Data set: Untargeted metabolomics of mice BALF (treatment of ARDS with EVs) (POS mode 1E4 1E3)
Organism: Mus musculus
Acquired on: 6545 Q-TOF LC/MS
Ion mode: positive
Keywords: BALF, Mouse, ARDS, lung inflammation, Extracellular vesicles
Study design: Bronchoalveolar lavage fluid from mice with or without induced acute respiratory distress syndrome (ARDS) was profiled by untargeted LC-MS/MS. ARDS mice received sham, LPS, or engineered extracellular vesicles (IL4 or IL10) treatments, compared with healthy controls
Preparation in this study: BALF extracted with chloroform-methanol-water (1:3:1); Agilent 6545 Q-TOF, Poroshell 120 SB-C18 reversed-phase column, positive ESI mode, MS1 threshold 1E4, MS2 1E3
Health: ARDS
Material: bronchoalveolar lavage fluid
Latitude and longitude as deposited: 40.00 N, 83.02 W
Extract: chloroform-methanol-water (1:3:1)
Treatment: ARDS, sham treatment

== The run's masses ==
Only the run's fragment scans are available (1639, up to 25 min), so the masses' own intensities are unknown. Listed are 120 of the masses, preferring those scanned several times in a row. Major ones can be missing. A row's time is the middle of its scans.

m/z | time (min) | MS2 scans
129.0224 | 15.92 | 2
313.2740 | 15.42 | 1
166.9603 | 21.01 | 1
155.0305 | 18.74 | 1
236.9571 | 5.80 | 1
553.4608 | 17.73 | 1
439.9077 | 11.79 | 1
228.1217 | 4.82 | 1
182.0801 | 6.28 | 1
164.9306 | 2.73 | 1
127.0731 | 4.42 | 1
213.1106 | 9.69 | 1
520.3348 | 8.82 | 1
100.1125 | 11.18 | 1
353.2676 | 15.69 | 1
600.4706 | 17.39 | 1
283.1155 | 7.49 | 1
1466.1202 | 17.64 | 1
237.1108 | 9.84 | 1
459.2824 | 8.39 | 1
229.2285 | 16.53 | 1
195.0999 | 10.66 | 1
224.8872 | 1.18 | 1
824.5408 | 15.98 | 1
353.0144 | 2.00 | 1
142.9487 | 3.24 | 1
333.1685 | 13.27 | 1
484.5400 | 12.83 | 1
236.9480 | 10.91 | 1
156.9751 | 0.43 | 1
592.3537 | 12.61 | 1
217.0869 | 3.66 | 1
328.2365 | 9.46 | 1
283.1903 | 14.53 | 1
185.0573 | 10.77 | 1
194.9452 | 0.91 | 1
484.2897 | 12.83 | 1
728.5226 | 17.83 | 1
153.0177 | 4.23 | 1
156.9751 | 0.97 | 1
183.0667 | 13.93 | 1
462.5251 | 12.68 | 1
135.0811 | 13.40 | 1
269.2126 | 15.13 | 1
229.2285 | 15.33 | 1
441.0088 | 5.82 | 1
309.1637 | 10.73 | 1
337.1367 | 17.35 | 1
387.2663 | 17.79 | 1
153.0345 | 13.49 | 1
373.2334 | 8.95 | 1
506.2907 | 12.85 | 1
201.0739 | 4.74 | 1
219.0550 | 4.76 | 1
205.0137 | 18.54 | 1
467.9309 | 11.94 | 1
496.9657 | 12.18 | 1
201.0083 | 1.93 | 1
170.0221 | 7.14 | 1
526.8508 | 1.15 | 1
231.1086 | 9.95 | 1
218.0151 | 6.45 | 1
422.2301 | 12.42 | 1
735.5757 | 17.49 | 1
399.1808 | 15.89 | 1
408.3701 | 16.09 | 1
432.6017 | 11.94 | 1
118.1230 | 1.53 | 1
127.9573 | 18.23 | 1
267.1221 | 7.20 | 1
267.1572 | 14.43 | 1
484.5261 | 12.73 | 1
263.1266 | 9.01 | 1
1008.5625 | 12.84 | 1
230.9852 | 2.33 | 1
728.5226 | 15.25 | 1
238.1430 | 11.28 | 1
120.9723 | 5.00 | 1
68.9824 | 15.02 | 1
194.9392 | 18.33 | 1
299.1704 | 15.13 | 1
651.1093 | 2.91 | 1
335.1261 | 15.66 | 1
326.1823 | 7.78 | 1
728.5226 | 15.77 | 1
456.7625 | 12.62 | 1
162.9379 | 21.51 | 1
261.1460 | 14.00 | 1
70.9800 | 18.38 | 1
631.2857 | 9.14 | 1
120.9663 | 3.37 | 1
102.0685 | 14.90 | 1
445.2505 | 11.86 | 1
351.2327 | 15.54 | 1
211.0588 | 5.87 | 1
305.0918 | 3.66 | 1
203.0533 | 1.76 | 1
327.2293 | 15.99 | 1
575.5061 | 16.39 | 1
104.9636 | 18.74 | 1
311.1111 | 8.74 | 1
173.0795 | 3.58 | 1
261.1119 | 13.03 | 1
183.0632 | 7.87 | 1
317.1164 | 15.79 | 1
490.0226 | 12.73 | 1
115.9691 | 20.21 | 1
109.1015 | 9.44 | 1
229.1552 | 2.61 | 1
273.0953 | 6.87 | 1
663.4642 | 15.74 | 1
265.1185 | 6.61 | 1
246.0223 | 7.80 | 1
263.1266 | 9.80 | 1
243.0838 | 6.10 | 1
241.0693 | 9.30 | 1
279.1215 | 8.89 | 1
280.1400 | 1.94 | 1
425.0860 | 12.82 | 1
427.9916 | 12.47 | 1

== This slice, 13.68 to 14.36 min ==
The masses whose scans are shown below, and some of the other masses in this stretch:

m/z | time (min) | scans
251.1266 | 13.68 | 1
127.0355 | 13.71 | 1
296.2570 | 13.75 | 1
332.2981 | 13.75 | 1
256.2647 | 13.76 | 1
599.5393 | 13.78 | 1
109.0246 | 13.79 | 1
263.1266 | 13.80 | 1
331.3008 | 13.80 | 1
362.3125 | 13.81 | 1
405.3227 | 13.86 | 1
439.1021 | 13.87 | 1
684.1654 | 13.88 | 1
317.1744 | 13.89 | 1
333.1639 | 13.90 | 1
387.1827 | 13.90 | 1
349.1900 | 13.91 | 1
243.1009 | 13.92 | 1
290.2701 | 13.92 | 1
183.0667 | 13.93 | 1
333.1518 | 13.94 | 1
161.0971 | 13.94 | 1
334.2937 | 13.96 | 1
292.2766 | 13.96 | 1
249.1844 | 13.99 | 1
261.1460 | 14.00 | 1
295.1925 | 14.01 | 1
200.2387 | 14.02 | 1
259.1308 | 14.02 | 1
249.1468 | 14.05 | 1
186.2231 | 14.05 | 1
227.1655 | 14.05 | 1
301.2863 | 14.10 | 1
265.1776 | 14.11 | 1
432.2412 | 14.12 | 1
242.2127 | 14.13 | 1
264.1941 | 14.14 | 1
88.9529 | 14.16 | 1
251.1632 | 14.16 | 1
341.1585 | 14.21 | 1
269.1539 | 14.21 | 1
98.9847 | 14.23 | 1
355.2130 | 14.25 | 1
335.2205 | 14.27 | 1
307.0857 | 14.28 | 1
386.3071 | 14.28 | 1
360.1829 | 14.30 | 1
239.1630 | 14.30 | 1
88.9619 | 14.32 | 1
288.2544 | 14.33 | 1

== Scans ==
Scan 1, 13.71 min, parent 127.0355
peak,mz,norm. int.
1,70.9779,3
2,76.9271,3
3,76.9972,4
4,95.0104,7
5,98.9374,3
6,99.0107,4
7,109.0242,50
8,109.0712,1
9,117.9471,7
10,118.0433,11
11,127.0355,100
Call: Reads as magnesium adduct ion (MgC3H7N2O2+). A better scan would help confirm this. Estimated probability 0.65.

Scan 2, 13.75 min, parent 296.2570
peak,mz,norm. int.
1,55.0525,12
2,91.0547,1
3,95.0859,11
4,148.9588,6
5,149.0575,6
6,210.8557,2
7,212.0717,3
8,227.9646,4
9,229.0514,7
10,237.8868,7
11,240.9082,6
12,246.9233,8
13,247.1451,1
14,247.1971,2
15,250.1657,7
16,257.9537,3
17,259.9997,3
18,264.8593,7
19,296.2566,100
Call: Unknown.

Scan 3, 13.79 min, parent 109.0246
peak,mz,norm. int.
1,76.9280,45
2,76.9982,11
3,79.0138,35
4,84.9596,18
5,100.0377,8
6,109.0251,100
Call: Losses from the precursor: CH2O to 79.0138, CH4O to 76.9982.

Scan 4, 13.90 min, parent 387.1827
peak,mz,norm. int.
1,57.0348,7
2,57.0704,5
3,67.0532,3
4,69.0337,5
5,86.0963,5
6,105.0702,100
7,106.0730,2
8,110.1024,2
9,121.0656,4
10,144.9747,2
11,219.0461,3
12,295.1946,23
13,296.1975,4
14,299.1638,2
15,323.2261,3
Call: Composition C22H27O6+; not identified further. Estimated probability 0.94.
Possible structures for C22H26O6 [M+H]+ (probability): Cc1ccc(C2OC3COC(c4ccc(C)cc4)OC3C(C(O)CO)O2)cc1 (40%); CC1(c2ccccc2)OC2COC(C)(c3ccccc3)OC2C(C(O)CO)O1 (6%); Tofogliflozin, CCc1ccc(Cc2ccc3c(c2)C2(OC3)OC(CO)C(O)C(O)C2O)cc1 (5%); Cc1ccc(C2OCC(C(O)C(O)C3COC(c4ccc(C)cc4)O3)O2)cc1 (4%); something else (45%)
Peak assignments: 57.0348 C3H5O+; 57.0704 C4H9+; 69.0337 C4H5O+; 105.0702 C8H9+

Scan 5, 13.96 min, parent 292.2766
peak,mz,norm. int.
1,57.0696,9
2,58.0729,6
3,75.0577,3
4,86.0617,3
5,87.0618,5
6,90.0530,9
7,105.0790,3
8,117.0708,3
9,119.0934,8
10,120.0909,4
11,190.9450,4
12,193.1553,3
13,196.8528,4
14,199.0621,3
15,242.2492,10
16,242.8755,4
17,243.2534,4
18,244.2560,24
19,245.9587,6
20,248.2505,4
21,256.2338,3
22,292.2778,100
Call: Best ion formula, uncertain: C16H36NO3+. The selected precursor is its M+2 isotope peak.

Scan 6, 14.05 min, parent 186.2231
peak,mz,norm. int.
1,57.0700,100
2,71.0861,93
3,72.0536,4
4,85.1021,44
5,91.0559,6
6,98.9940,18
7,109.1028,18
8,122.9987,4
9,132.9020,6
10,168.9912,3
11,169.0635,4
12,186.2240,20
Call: Composition C12H28N+; not identified further. Estimated probability 1.00. Class: Organonitrogen compounds.
Peak assignments: 57.0700 C4H9+; 71.0861 C5H11+; 85.1021 C6H13+; 186.2240 precursor

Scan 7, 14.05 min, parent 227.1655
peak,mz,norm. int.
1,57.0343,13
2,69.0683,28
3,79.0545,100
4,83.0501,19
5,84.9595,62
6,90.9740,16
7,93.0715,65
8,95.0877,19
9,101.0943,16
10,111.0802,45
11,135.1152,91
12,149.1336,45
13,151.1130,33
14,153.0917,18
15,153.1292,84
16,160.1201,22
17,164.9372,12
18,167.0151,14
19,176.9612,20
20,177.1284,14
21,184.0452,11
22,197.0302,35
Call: [M+H]+ of C13H22O3; best candidate, uncertain: Methyl dihydrojasmonate, CCCCCC1C(=O)CCC1CC(=O)OC. Estimated probability 0.56.
Possible structures for C13H22O3 [M+H]+ (probability): Methyl dihydrojasmonate, CCCCCC1C(=O)CCC1CC(=O)OC (56%); methyl 2-[2-(3-methylbutyl)-3-oxocyclopentyl]acetate, COC(=O)CC1CCC(=O)C1CCC(C)C (8%); methyl 2-(3-oxo-2-pentan-2-ylcyclopentyl)acetate, CCCC(C)C1C(=O)CCC1CC(=O)OC (7%); something else (29%)
Peak assignments: 57.0343 C3H5O+; 79.0545 C6H7+; 83.0501 C5H7O+; 93.0715 C7H9+; 111.0802 C7H11O+; 149.1336 C11H17+; 151.1130 C10H15O+; 153.0917 C9H13O2+; 153.1292 C10H17O+; 177.1284 C12H17O+

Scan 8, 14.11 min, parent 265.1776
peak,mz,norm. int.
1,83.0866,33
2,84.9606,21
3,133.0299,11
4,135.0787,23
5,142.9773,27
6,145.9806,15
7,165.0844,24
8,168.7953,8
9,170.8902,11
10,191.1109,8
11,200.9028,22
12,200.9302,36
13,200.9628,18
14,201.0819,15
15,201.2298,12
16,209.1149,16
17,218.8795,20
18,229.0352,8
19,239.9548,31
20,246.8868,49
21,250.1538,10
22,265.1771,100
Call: Losses from the precursor: C4H8 to 209.1149.

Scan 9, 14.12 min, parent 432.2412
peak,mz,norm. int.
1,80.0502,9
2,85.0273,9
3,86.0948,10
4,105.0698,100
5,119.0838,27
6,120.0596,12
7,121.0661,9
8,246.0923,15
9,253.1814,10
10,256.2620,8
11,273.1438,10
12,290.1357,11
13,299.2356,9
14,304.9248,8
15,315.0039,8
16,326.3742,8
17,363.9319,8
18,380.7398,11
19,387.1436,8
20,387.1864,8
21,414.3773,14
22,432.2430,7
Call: Not annotated.

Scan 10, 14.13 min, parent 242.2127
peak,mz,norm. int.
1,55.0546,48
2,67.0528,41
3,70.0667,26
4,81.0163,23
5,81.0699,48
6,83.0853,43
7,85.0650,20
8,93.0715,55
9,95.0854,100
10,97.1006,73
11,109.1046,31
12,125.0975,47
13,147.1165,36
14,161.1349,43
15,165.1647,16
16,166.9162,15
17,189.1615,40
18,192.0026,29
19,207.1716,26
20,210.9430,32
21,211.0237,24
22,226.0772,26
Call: Composition C14H28NO2+; not identified further. Estimated probability 0.99.
Peak assignments: 55.0546 C4H7+; 70.0667 C4H8N+; 81.0699 C6H9+; 83.0853 C6H11+; 85.0650 C5H9O+; 93.0715 C7H9+; 95.0854 C7H11+; 97.1006 C7H13+; 125.0975 C8H13O+; 147.1165 C11H15+; 165.1647 C12H21+

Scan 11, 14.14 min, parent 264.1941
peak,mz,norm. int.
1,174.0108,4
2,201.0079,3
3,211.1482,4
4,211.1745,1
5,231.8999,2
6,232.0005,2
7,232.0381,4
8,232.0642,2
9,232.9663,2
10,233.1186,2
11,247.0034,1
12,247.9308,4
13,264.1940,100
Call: Composition C14H27NNaO2+; not identified further. Another ion of the same compound would help confirm this.

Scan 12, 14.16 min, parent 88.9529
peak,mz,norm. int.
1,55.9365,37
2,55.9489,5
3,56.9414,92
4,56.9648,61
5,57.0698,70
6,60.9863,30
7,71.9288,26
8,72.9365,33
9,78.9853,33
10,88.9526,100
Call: Reads as inorganic or metal-containing ion. Estimated probability 0.80.

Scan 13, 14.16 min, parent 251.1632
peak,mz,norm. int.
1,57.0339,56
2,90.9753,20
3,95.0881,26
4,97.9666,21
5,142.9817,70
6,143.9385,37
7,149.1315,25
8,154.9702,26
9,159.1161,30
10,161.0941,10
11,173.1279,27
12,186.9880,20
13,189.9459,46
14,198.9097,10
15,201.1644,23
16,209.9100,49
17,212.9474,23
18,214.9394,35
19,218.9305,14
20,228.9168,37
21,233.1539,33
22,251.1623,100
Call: Losses from the precursor: H2O to 233.1539.

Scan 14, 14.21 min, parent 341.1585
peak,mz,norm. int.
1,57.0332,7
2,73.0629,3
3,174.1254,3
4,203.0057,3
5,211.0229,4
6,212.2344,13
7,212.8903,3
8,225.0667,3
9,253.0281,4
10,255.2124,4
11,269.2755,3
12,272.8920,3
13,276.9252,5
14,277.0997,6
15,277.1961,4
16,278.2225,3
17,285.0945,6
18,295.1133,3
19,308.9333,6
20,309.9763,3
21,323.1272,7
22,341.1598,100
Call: Losses from the precursor: C4H8 to 285.0945.

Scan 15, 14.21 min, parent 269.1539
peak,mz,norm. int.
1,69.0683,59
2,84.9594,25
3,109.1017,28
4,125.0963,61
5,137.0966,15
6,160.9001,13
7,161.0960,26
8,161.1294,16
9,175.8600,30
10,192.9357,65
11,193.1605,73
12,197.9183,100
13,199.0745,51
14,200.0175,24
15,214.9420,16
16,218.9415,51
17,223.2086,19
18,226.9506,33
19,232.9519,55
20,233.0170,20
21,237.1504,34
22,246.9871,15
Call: Unassigned.

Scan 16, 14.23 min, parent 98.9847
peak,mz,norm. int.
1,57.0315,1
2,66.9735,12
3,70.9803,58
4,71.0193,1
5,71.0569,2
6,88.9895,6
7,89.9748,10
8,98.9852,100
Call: Reads as inorganic or metal-containing ion. Estimated probability 0.80.

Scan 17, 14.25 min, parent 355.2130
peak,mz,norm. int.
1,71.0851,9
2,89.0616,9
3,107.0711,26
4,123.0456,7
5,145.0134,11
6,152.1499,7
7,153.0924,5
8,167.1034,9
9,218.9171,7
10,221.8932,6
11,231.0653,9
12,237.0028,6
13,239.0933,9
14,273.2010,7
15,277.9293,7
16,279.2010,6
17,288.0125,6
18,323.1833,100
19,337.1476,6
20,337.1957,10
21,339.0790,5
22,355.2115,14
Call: Best ion formula, uncertain: C17H32NaO6+. A better scan would help confirm this. Estimated probability 0.69.
Peak assignments: 71.0851 C5H11+; 107.0711 C4H11O3+; 123.0456 C7H7O2+; 145.0134 C5H5O5+; 153.0924 C9H13O2+; 167.1034 C8H16NaO2+; 323.1833 C16H28NaO5+; 355.2115 precursor

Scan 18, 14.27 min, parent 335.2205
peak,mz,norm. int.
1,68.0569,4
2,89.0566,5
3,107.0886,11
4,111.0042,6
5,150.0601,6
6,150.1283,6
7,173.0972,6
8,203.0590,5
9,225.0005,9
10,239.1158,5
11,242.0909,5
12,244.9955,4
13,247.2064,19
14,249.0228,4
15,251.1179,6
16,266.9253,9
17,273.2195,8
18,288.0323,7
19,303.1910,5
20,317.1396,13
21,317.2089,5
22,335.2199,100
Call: Best ion formula, uncertain: C18H32NaO4+. A better scan would help confirm this.

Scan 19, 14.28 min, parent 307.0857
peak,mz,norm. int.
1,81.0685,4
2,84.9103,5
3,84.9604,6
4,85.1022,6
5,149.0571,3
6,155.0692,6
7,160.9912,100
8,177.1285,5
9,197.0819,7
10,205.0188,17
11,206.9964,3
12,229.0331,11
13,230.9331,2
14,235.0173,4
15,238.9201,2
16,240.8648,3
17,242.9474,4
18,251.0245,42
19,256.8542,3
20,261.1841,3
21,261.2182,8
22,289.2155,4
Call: Losses from the precursor: C4H8 to 251.0245.

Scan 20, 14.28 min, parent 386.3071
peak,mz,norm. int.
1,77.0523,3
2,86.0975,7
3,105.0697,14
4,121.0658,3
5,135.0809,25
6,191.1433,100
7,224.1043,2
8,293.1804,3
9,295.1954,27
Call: [M+NH4]+ of C25H36O2; best candidate, uncertain: 2,2'-Methylenebis(6-tert-butyl-4-ethylphenol), CCc1cc(Cc2cc(CC)cc(C(C)(C)C)c2O)c(O)c(C(C)(C)C)c1. Estimated probability 0.53. Class: Benzene and substituted derivatives.
Possible structures for C25H36O2 [M+NH4]+ (probability): 2,2'-Methylenebis(6-tert-butyl-4-ethylphenol), CCc1cc(Cc2cc(CC)cc(C(C)(C)C)c2O)c(O)c(C(C)(C)C)c1 (53%); COc1c(Cc2cc(C)cc(C(C)(C)C)c2OC)cc(C)cc1C(C)(C)C (16%); something else (31%)
Peak assignments: 105.0697 C8H9+; 135.0809 C9H11O+; 191.1433 C13H19O+

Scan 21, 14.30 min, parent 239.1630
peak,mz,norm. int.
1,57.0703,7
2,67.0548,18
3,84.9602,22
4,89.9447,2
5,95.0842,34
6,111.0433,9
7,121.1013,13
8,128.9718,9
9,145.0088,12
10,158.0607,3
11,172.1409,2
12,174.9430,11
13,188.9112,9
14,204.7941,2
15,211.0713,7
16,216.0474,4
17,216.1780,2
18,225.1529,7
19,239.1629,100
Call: Unassigned.

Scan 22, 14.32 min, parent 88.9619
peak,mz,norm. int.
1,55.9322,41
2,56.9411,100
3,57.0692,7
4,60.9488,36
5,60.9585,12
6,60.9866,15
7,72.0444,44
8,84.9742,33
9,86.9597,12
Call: Unassigned.

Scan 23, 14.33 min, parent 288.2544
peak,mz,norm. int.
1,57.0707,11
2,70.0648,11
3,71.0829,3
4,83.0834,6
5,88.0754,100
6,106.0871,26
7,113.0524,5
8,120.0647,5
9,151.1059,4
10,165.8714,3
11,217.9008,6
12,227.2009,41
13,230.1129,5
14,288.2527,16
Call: Formula C16H33NO3, ion [M+H]+. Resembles Lauryl diethanolamide (CCCCCCCCCCCC(=O)N(CCO)CCO) but not peak for peak; possibly an isomer. Chain isomers are possible.
Peak assignments: 70.0648 C4H8N+; 88.0754 C4H10NO+; 106.0871 C4H12NO2+; 227.2009 C14H27O2+; 288.2527 precursor

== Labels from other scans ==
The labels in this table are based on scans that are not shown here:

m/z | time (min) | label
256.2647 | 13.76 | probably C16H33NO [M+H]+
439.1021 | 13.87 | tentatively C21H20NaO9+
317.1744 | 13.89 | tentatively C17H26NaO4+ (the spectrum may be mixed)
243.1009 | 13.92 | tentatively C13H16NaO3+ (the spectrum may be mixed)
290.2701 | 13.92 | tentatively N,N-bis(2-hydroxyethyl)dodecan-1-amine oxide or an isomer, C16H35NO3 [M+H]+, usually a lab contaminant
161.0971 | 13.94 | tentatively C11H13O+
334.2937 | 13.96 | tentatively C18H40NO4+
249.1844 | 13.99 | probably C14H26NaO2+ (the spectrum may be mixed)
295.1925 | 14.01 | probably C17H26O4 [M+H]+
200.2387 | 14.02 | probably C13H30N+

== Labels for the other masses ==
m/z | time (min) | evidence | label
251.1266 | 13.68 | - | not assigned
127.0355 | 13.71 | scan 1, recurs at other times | probably a magnesium adduct ion (perhaps background, or a peak's tail)
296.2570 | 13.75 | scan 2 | not assigned
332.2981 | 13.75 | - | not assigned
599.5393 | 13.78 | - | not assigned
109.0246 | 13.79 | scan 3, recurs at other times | not assigned (perhaps background, or a peak's tail)
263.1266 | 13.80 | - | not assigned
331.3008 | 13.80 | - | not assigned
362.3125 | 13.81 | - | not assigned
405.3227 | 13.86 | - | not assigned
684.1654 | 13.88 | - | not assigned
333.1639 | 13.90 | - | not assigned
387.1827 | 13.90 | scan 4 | C22H27O6+
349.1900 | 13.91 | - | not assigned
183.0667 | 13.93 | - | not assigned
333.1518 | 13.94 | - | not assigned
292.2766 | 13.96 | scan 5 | perhaps an isotope peak of C16H36NO3+
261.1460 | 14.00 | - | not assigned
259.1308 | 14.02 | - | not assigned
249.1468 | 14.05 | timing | probably [M+Na]+ of the molecule that gives 227.1655 (tentatively Methyl dihydrojasmonate)
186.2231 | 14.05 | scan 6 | C12H28N+
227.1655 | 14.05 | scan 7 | tentatively Methyl dihydrojasmonate, C13H22O3 [M+H]+
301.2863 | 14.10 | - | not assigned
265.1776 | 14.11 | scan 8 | not assigned
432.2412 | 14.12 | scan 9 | not assigned
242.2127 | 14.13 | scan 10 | C14H28NO2+
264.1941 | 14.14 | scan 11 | probably C14H27NNaO2+
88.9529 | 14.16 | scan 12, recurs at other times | probably an inorganic or metal-containing ion (perhaps background, or a peak's tail)
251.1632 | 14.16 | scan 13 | not assigned
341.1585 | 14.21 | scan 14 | not assigned
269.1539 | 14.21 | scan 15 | not assigned
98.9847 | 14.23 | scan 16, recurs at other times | probably an inorganic or metal-containing ion (perhaps background, or a peak's tail)
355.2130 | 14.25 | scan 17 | tentatively C17H32NaO6+
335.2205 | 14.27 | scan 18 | tentatively C18H32NaO4+
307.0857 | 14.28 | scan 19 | not assigned
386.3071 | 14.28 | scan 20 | tentatively 2,2'-Methylenebis(6-tert-butyl-4-ethylphenol), C25H36O2 [M+NH4]+, usually a lab contaminant
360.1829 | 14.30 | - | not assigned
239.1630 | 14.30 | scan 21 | not assigned
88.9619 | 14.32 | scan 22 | not assigned
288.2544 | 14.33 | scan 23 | tentatively Lauryl diethanolamide or an isomer, C16H33NO3 [M+H]+, usually a lab contaminant

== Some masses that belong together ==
- At 14.05 min, 2 masses probably come from one molecule, tentatively Methyl dihydrojasmonate (C13H22O3): 227.1655 [M+H]+ and 249.1468 [M+Na]+.